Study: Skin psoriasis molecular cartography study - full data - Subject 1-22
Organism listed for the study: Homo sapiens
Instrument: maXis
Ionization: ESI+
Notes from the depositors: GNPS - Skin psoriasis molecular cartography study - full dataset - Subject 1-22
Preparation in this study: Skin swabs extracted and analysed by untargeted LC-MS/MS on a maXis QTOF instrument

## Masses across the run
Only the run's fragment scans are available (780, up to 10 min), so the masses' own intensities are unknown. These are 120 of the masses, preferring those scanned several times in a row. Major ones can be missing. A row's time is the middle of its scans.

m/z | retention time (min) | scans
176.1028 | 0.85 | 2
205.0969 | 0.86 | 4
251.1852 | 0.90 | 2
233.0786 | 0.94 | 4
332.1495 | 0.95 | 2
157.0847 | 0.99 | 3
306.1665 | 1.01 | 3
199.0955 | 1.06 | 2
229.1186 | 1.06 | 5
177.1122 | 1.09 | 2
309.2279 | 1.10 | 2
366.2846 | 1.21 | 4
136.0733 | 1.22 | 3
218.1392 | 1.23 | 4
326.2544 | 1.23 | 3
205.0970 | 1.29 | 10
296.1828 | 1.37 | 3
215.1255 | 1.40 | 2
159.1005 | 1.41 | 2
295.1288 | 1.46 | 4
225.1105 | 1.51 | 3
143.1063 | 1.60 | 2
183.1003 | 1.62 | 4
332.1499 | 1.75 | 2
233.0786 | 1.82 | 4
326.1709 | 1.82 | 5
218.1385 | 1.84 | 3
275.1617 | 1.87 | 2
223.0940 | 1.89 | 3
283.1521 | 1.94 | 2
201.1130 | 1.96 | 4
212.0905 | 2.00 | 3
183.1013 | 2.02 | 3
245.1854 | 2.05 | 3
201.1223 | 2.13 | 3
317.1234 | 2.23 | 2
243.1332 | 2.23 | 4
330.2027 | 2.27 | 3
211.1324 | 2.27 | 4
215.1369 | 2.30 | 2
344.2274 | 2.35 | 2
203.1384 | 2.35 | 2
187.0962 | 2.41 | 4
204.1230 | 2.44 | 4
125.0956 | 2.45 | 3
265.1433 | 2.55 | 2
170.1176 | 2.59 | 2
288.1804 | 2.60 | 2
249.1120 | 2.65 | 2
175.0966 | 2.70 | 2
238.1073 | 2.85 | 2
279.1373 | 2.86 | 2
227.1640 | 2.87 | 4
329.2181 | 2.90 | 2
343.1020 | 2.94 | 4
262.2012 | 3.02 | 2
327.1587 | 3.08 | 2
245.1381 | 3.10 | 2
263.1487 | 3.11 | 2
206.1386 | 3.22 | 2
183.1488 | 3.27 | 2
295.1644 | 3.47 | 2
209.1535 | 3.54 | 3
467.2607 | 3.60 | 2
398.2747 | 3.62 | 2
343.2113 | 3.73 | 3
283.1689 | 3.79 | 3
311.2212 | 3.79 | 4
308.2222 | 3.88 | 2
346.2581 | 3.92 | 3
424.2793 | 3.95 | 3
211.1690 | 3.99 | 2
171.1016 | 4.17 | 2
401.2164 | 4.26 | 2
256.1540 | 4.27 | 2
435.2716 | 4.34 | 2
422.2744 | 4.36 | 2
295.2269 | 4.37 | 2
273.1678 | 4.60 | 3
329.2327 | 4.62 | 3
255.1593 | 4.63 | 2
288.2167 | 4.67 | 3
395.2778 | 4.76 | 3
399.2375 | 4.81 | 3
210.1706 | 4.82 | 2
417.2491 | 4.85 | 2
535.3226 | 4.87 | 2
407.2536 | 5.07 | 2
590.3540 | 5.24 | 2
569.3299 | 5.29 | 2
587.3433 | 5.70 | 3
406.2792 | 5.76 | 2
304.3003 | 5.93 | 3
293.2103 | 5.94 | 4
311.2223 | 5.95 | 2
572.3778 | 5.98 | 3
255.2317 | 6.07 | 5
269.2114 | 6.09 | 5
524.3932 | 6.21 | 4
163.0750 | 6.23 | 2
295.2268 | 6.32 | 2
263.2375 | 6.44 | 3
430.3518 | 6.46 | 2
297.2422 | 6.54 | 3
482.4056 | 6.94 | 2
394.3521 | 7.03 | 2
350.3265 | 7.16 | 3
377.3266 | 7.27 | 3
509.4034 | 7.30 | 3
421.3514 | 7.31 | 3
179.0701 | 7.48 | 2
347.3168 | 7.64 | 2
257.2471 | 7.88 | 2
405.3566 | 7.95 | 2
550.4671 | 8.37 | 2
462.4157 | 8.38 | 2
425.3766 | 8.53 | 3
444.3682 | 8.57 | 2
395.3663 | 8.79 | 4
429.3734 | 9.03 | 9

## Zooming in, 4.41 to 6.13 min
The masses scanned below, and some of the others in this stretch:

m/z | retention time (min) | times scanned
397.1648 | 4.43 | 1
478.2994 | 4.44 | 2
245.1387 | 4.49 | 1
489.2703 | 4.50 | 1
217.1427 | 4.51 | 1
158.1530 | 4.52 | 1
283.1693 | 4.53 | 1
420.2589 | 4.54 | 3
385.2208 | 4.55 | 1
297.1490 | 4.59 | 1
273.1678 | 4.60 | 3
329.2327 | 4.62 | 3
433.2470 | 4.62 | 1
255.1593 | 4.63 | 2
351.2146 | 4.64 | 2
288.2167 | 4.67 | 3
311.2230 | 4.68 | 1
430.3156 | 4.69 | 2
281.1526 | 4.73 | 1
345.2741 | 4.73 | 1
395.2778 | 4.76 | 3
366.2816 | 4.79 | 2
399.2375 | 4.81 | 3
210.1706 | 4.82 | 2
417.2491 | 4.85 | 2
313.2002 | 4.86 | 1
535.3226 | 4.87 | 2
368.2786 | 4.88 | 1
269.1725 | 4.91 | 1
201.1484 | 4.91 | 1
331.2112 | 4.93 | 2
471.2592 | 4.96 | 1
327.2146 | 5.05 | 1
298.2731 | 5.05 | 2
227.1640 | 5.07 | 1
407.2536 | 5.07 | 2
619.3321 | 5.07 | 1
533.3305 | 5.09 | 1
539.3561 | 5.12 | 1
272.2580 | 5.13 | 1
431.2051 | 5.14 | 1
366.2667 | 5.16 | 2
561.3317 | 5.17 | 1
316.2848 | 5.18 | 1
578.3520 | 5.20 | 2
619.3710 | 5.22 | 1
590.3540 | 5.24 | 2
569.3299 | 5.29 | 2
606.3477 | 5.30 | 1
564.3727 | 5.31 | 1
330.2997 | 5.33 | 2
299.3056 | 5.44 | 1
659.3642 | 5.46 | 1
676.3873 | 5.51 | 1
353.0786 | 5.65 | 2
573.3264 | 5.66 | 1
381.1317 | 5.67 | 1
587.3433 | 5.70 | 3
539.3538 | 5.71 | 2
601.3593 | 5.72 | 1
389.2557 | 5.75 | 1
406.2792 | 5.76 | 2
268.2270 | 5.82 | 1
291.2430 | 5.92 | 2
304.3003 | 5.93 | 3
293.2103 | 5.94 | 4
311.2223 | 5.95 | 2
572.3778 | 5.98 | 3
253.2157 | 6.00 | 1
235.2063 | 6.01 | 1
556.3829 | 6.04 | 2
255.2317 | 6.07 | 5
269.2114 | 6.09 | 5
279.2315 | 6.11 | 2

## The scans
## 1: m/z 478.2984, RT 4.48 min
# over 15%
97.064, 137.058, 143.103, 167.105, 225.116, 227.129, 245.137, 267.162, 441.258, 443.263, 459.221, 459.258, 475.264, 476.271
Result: Mass differences fit H2O + NH3 to 443.263.

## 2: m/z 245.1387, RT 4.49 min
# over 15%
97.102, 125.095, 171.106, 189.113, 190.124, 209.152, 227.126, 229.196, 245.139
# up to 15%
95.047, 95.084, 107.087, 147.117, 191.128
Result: Ion formula probably C12H21O5+. A better scan would help confirm this.

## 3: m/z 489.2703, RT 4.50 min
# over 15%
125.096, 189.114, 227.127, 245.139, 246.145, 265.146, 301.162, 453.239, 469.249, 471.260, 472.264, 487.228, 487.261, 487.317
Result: Ion formula probably C24H41O10+. A better scan would help confirm this.

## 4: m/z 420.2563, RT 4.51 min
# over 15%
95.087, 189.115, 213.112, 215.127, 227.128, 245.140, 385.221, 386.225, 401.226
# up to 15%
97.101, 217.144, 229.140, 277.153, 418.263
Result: Mass differences fit H2O + NH3 to 385.221. Fragments with one fitting formula: 97.101 C7H13+, 95.087 C7H11+.

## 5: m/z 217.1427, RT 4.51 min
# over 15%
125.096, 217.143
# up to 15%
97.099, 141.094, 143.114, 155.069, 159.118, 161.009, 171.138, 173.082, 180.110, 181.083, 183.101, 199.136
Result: Ion formula C11H21O4+; adduct and structure open.

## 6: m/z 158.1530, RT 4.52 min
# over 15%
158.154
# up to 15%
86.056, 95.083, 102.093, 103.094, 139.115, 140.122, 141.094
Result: Ion formula probably C9H20NO+. A better scan would help confirm this.

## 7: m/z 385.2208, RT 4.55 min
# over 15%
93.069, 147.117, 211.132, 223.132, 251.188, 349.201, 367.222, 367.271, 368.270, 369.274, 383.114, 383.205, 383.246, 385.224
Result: Ion formula probably C20H33O7+. A better scan would help confirm this.

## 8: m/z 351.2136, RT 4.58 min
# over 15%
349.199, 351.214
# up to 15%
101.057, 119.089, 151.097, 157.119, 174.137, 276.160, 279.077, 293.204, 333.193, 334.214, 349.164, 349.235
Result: Ion formula probably C20H31O5+. A better scan would help confirm this.

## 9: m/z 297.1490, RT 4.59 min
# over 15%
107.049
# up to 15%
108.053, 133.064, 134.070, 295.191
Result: Ion C19H21O3+, likely [M+H]+ of C19H20O3; structure open. A better scan would help confirm this.
Possible structures for C19H20O3 [M+H]+ (probability):
  Platyphyllenone, O=C(C=CCCc1ccc(O)cc1)CCc1ccc(O)cc1 (0.17)
  other (0.83)
Assigned peaks:
  133.064 = C9H9O+
  107.049 = C7H7O+

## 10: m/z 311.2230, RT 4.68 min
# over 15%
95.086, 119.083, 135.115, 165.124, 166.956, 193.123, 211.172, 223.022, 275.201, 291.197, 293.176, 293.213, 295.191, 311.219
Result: Ion formula probably C18H31O4+. May be an in-source fragment.

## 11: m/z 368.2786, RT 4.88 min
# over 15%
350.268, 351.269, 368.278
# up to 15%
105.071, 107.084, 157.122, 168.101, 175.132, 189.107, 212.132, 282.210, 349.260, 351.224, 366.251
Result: Ion formula C21H38NO4+; adduct and structure open.
Assigned peaks:
  368.278 = precursor
  350.268 = C21H36NO3+ (loss of H2O)
  349.260 = C21H35NO3+•
  175.132 = C9H19O3+
  168.101 = C9H14NO2+
  157.122 = C9H17O2+
  107.084 = C8H11+
  105.071 = C8H9+

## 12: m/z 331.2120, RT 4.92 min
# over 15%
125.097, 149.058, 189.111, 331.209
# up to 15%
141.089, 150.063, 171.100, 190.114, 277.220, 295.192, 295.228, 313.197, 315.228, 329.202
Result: Ion formula probably C17H31O6+. A better scan would help confirm this.

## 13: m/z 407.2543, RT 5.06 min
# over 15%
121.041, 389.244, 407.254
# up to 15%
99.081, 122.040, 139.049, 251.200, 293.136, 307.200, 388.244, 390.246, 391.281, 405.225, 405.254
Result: Mass differences fit H2O to 389.244. Candidate ion formulas, none certain: C22H35N2O5+ 0.76. Top candidate: [M+H]+ of C22H34N2O5. If C22H35N2O5+: assigned product ions: 389.244 C22H33N2O4+, 307.200 C17H27N2O3+, 293.136 C16H21O5+, 251.200 C16H27O2+, 139.049 C6H7N2O2+, 121.041 C6H5N2O+, 99.081 C6H11O+.

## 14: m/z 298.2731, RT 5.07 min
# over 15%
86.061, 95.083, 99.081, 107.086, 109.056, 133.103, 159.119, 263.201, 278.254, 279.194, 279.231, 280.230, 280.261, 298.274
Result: Ion formula C18H36NO2+; adduct and structure open.

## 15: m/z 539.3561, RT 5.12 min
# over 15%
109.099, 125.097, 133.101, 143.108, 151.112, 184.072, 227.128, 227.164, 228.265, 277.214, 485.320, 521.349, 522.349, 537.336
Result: Ion formula probably C30H51O8+.

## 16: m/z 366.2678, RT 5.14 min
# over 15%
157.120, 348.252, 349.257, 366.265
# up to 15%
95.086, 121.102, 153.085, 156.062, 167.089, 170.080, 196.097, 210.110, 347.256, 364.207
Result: Fragments with one fitting formula: 121.102 C9H13+, 95.086 C7H11+.

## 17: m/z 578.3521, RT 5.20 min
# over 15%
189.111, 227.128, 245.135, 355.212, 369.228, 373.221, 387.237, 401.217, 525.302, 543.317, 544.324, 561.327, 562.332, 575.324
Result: Ion formula probably C28H52NO11+.
Assigned peaks:
  562.332 = C28H50O11+•
  561.327 = C28H49O11+ (loss of NH3)
  544.324 = C28H48O10+•
  543.317 = C28H47O10+ (loss of H2O + NH3)
  525.302 = C28H45O9+ (loss of 2 H2O + NH3)
  401.217 = C20H33O8+
  387.237 = C20H35O7+
  373.221 = C19H33O7+
  369.228 = C20H33O6+
  355.212 = C19H31O6+
  227.128 = C12H19O4+
  189.111 = C9H17O4+

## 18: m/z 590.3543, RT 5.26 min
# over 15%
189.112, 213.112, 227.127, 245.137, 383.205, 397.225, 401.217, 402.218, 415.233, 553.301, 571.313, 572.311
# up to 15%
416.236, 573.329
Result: Ion C29H52NO11+, likely [M+NH4]+ of C29H48O11; structure open.
Assigned peaks:
  573.329 = C29H49O11+ (loss of NH3)
  415.233 = C21H35O8+
  401.217 = C20H33O8+
  397.225 = C21H33O7+
  383.205 = C20H31O7+
  245.137 = C12H21O5+
  227.127 = C12H19O4+
  213.112 = C11H17O4+
  189.112 = C9H17O4+

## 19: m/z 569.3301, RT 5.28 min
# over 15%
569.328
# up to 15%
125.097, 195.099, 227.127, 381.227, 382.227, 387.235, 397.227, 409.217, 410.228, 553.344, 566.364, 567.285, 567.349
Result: Ion formula probably C28H50NaO10+.
Assigned peaks:
  569.328 = precursor
  409.217 = C20H34NaO7+
  195.099 = C9H16NaO3+

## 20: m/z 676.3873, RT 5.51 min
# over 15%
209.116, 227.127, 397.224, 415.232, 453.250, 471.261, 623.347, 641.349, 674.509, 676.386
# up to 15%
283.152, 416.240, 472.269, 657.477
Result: Ion C33H58NO13+, likely [M+NH4]+ of C33H54O13; structure open.
Assigned peaks:
  676.386 = precursor
  641.349 = C33H53O12+ (loss of H2O + NH3)
  623.347 = C33H51O11+ (loss of 2 H2O + NH3)
  472.269 = C24H40O9+•
  471.261 = C24H39O9+
  453.250 = C24H37O8+
  416.240 = C21H36O8+•
  415.232 = C21H35O8+
  397.224 = C21H33O7+
  283.152 = C15H23O5+
  227.127 = C12H19O4+
  209.116 = C12H17O3+

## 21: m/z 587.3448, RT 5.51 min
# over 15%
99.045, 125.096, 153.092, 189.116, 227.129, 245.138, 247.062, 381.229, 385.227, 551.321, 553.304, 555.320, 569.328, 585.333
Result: Mass differences fit CH4O to 555.320, 2 H2O to 551.321. Fragments with one fitting formula: 99.045 C5H7O2+.

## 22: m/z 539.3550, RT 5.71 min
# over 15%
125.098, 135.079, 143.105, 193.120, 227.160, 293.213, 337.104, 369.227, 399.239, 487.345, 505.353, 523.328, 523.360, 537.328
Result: Not annotated.

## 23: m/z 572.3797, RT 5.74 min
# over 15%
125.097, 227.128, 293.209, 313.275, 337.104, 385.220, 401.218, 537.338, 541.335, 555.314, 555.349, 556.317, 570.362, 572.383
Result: Mass differences fit CH5N to 541.335.

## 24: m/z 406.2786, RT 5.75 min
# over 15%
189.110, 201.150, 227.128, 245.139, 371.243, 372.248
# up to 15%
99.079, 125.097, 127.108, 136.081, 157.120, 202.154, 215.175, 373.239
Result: Ion formula C20H40NO7+; adduct and structure open. Another ion of the same compound would help confirm this.
Assigned peaks:
  371.243 = C20H35O6+ (loss of H2O + NH3)
  245.139 = C12H21O5+
  201.150 = C11H21O3+
  125.097 = C8H13O+
  99.079 = C6H11O+

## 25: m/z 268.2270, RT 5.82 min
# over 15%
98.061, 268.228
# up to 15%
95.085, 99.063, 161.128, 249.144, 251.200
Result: Ion formula probably C16H30NO2+.
Assigned peaks:
  268.228 = precursor
  251.200 = C16H27O2+ (loss of NH3)
  98.061 = C5H8NO+
  95.085 = C7H11+

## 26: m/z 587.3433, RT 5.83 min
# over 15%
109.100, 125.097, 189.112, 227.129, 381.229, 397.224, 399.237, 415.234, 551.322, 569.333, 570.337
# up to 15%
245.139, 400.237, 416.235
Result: Ion formula probably C30H51O11+.
Assigned peaks:
  569.333 = C30H49O10+ (loss of H2O)
  551.322 = C30H47O9+ (loss of 2 H2O)
  415.234 = C21H35O8+
  399.237 = C21H35O7+
  397.224 = C21H33O7+
  381.229 = C21H33O6+
  245.139 = C12H21O5+
  227.129 = C12H19O4+
  189.112 = C9H17O4+
  125.097 = C8H13O+
  109.100 = C8H13+

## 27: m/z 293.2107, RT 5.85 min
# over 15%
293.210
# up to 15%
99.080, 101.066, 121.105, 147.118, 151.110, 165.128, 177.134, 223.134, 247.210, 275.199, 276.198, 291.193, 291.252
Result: Ion C18H29O3+, likely [M+H]+ of C18H28O3; structure open.

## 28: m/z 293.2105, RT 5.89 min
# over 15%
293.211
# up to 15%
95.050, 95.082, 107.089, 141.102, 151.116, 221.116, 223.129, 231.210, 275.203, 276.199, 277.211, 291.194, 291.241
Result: Ion formula probably C18H29O3+.

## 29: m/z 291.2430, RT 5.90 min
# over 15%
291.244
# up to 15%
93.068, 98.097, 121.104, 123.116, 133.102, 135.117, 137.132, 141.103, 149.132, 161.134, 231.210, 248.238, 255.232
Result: Ion C18H31N2O+, likely [M+H]+ of C18H30N2O; structure open. A better scan would help confirm this.
Assigned peaks:
  291.244 = precursor
  248.238 = C17H30N+ (loss of HNCO)
  231.210 = C17H27+ (loss of CH4N2O)
  149.132 = C11H17+
  141.103 = C7H13N2O+
  137.132 = C10H17+
  135.117 = C10H15+
  133.102 = C10H13+
  123.116 = C9H15+
  98.097 = C6H12N+

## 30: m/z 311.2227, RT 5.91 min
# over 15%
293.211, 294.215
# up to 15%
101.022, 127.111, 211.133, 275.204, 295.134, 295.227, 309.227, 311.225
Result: Ion C18H31O4+, likely [M+H]+ of C18H30O4; structure open.
Possible structures for C18H30O4 [M+H]+ (probability):
  Plymuthipyranone B, CCCCCCCCCC1CC(=O)C(=C(O)CCC)C(=O)O1 (0.12)
  5-hydroxy-2-(1-hydroxydodecylidene)cyclohexane-1,3-dione, CCCCCCCCCCCC(O)=C1C(=O)CC(O)CC1=O (0.04)
  other (0.84)
Assigned peaks:
  311.225 = precursor
  293.211 = C18H29O3+ (loss of H2O)
  211.133 = C12H19O3+
  127.111 = C8H15O+

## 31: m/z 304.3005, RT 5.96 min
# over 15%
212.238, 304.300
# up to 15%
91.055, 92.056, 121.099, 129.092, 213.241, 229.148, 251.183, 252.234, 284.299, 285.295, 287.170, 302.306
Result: Tentatively Benzododecinium, CCCCCCCCCCCC[N+](C)(C)Cc1ccccc1 or a related isomer (C21H38N, [M]+). Likely class: Benzene and substituted derivatives.
Assigned peaks:
  304.300 = precursor
  212.238 = C14H30N+ (loss of C7H8)
  91.055 = C7H7+

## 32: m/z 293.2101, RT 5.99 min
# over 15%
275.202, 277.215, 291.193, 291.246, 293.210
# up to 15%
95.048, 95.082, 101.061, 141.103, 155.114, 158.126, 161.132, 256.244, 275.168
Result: Ion formula probably C18H29O3+.

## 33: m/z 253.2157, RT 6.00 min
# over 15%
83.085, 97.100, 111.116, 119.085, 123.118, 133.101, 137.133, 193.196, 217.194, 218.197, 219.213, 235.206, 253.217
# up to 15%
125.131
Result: Ion formula C16H29O2+; adduct and structure open.
Assigned peaks:
  253.217 = precursor
  235.206 = C16H27O+ (loss of H2O)
  217.194 = C16H25+ (loss of 2 H2O)
  193.196 = C14H25+ (loss of C2H4O2)
  137.133 = C10H17+
  133.101 = C10H13+
  125.131 = C9H17+
  123.118 = C9H15+
  119.085 = C9H11+
  111.116 = C8H15+
  97.100 = C7H13+
  83.085 = C6H11+

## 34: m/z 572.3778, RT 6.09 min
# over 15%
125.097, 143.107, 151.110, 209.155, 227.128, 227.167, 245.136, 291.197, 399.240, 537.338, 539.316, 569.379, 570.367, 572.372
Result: Mass differences fit H2O + NH3 to 537.338. Fragments with one fitting formula: 125.097 C8H13O+.

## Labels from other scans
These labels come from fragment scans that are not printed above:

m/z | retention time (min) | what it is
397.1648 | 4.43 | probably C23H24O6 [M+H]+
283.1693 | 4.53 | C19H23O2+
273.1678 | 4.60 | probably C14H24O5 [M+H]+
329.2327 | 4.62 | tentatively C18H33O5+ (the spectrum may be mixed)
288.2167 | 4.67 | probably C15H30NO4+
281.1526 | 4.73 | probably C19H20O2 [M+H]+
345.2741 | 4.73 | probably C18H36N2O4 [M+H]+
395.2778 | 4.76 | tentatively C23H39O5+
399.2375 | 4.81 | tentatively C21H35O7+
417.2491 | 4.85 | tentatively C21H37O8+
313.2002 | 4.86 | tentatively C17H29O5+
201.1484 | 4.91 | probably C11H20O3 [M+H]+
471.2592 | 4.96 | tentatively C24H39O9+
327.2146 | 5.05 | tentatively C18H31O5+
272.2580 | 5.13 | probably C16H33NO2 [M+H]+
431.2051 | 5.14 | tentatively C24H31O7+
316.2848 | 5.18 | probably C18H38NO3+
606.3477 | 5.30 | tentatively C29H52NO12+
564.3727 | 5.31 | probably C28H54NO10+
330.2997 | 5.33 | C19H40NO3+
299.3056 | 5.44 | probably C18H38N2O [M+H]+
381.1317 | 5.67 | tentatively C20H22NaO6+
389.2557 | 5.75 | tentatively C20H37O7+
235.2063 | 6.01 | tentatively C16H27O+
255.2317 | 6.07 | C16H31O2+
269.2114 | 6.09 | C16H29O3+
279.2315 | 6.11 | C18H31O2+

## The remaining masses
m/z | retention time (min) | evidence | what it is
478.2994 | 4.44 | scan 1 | unknown
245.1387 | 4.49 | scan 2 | tentatively C12H21O5+
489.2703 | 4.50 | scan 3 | tentatively C24H41O10+
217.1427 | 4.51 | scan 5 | probably C11H21O4+
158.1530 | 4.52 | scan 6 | tentatively C9H20NO+
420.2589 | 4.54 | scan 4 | unknown
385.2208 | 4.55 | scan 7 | tentatively C20H33O7+
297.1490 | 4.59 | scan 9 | probably C19H20O3 [M+H]+
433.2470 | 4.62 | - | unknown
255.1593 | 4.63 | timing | probably [M+H-H2O]+ of the molecule that gives 273.1678 (C14H24O5)
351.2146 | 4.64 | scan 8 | tentatively C20H31O5+
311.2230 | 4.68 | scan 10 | tentatively C18H31O4+
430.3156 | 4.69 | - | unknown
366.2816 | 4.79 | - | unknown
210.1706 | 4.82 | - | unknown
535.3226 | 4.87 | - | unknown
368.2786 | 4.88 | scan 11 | C21H38NO4+
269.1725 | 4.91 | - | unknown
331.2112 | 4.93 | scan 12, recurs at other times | tentatively C17H31O6+ (perhaps background, or a peak's tail)
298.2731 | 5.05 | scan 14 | probably C18H36NO2+
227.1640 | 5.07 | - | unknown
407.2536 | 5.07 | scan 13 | unknown
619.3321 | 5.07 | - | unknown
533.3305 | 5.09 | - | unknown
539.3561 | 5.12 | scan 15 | tentatively C30H51O8+
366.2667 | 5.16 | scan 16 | unknown
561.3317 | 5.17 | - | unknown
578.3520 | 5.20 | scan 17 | tentatively C28H52NO11+
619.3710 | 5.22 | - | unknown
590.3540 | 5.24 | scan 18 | probably C29H48O11 [M+NH4]+
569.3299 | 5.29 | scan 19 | tentatively C28H50NaO10+
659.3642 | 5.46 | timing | probably [M+H]+ of the molecule that gives 676.3873 (C33H54O13)
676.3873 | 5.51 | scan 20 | probably C33H54O13 [M+NH4]+
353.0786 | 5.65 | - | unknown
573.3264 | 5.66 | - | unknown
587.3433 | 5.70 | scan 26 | tentatively C30H51O11+
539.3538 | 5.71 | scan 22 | unknown
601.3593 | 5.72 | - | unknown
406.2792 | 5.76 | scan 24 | probably C20H40NO7+
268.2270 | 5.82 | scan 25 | tentatively C16H30NO2+
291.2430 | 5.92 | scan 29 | probably C18H30N2O [M+H]+
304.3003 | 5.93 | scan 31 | tentatively Benzododecinium or an isomer, C21H38N [M]+, usually a lab contaminant
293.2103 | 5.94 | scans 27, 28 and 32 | probably C18H28O3 [M+H]+
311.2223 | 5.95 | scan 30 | probably C18H30O4 [M+H]+
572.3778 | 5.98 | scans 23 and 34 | unknown
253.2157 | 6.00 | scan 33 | C16H29O2+
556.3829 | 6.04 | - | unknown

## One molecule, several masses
- At 4.60 min, 2 masses probably come from one molecule, C14H24O5: 273.1678 [M+H]+ and 255.1593 [M+H-H2O]+.
- At 5.51 min, 2 masses probably come from one molecule, C33H54O13: 676.3873 [M+NH4]+ and 659.3642 [M+H]+.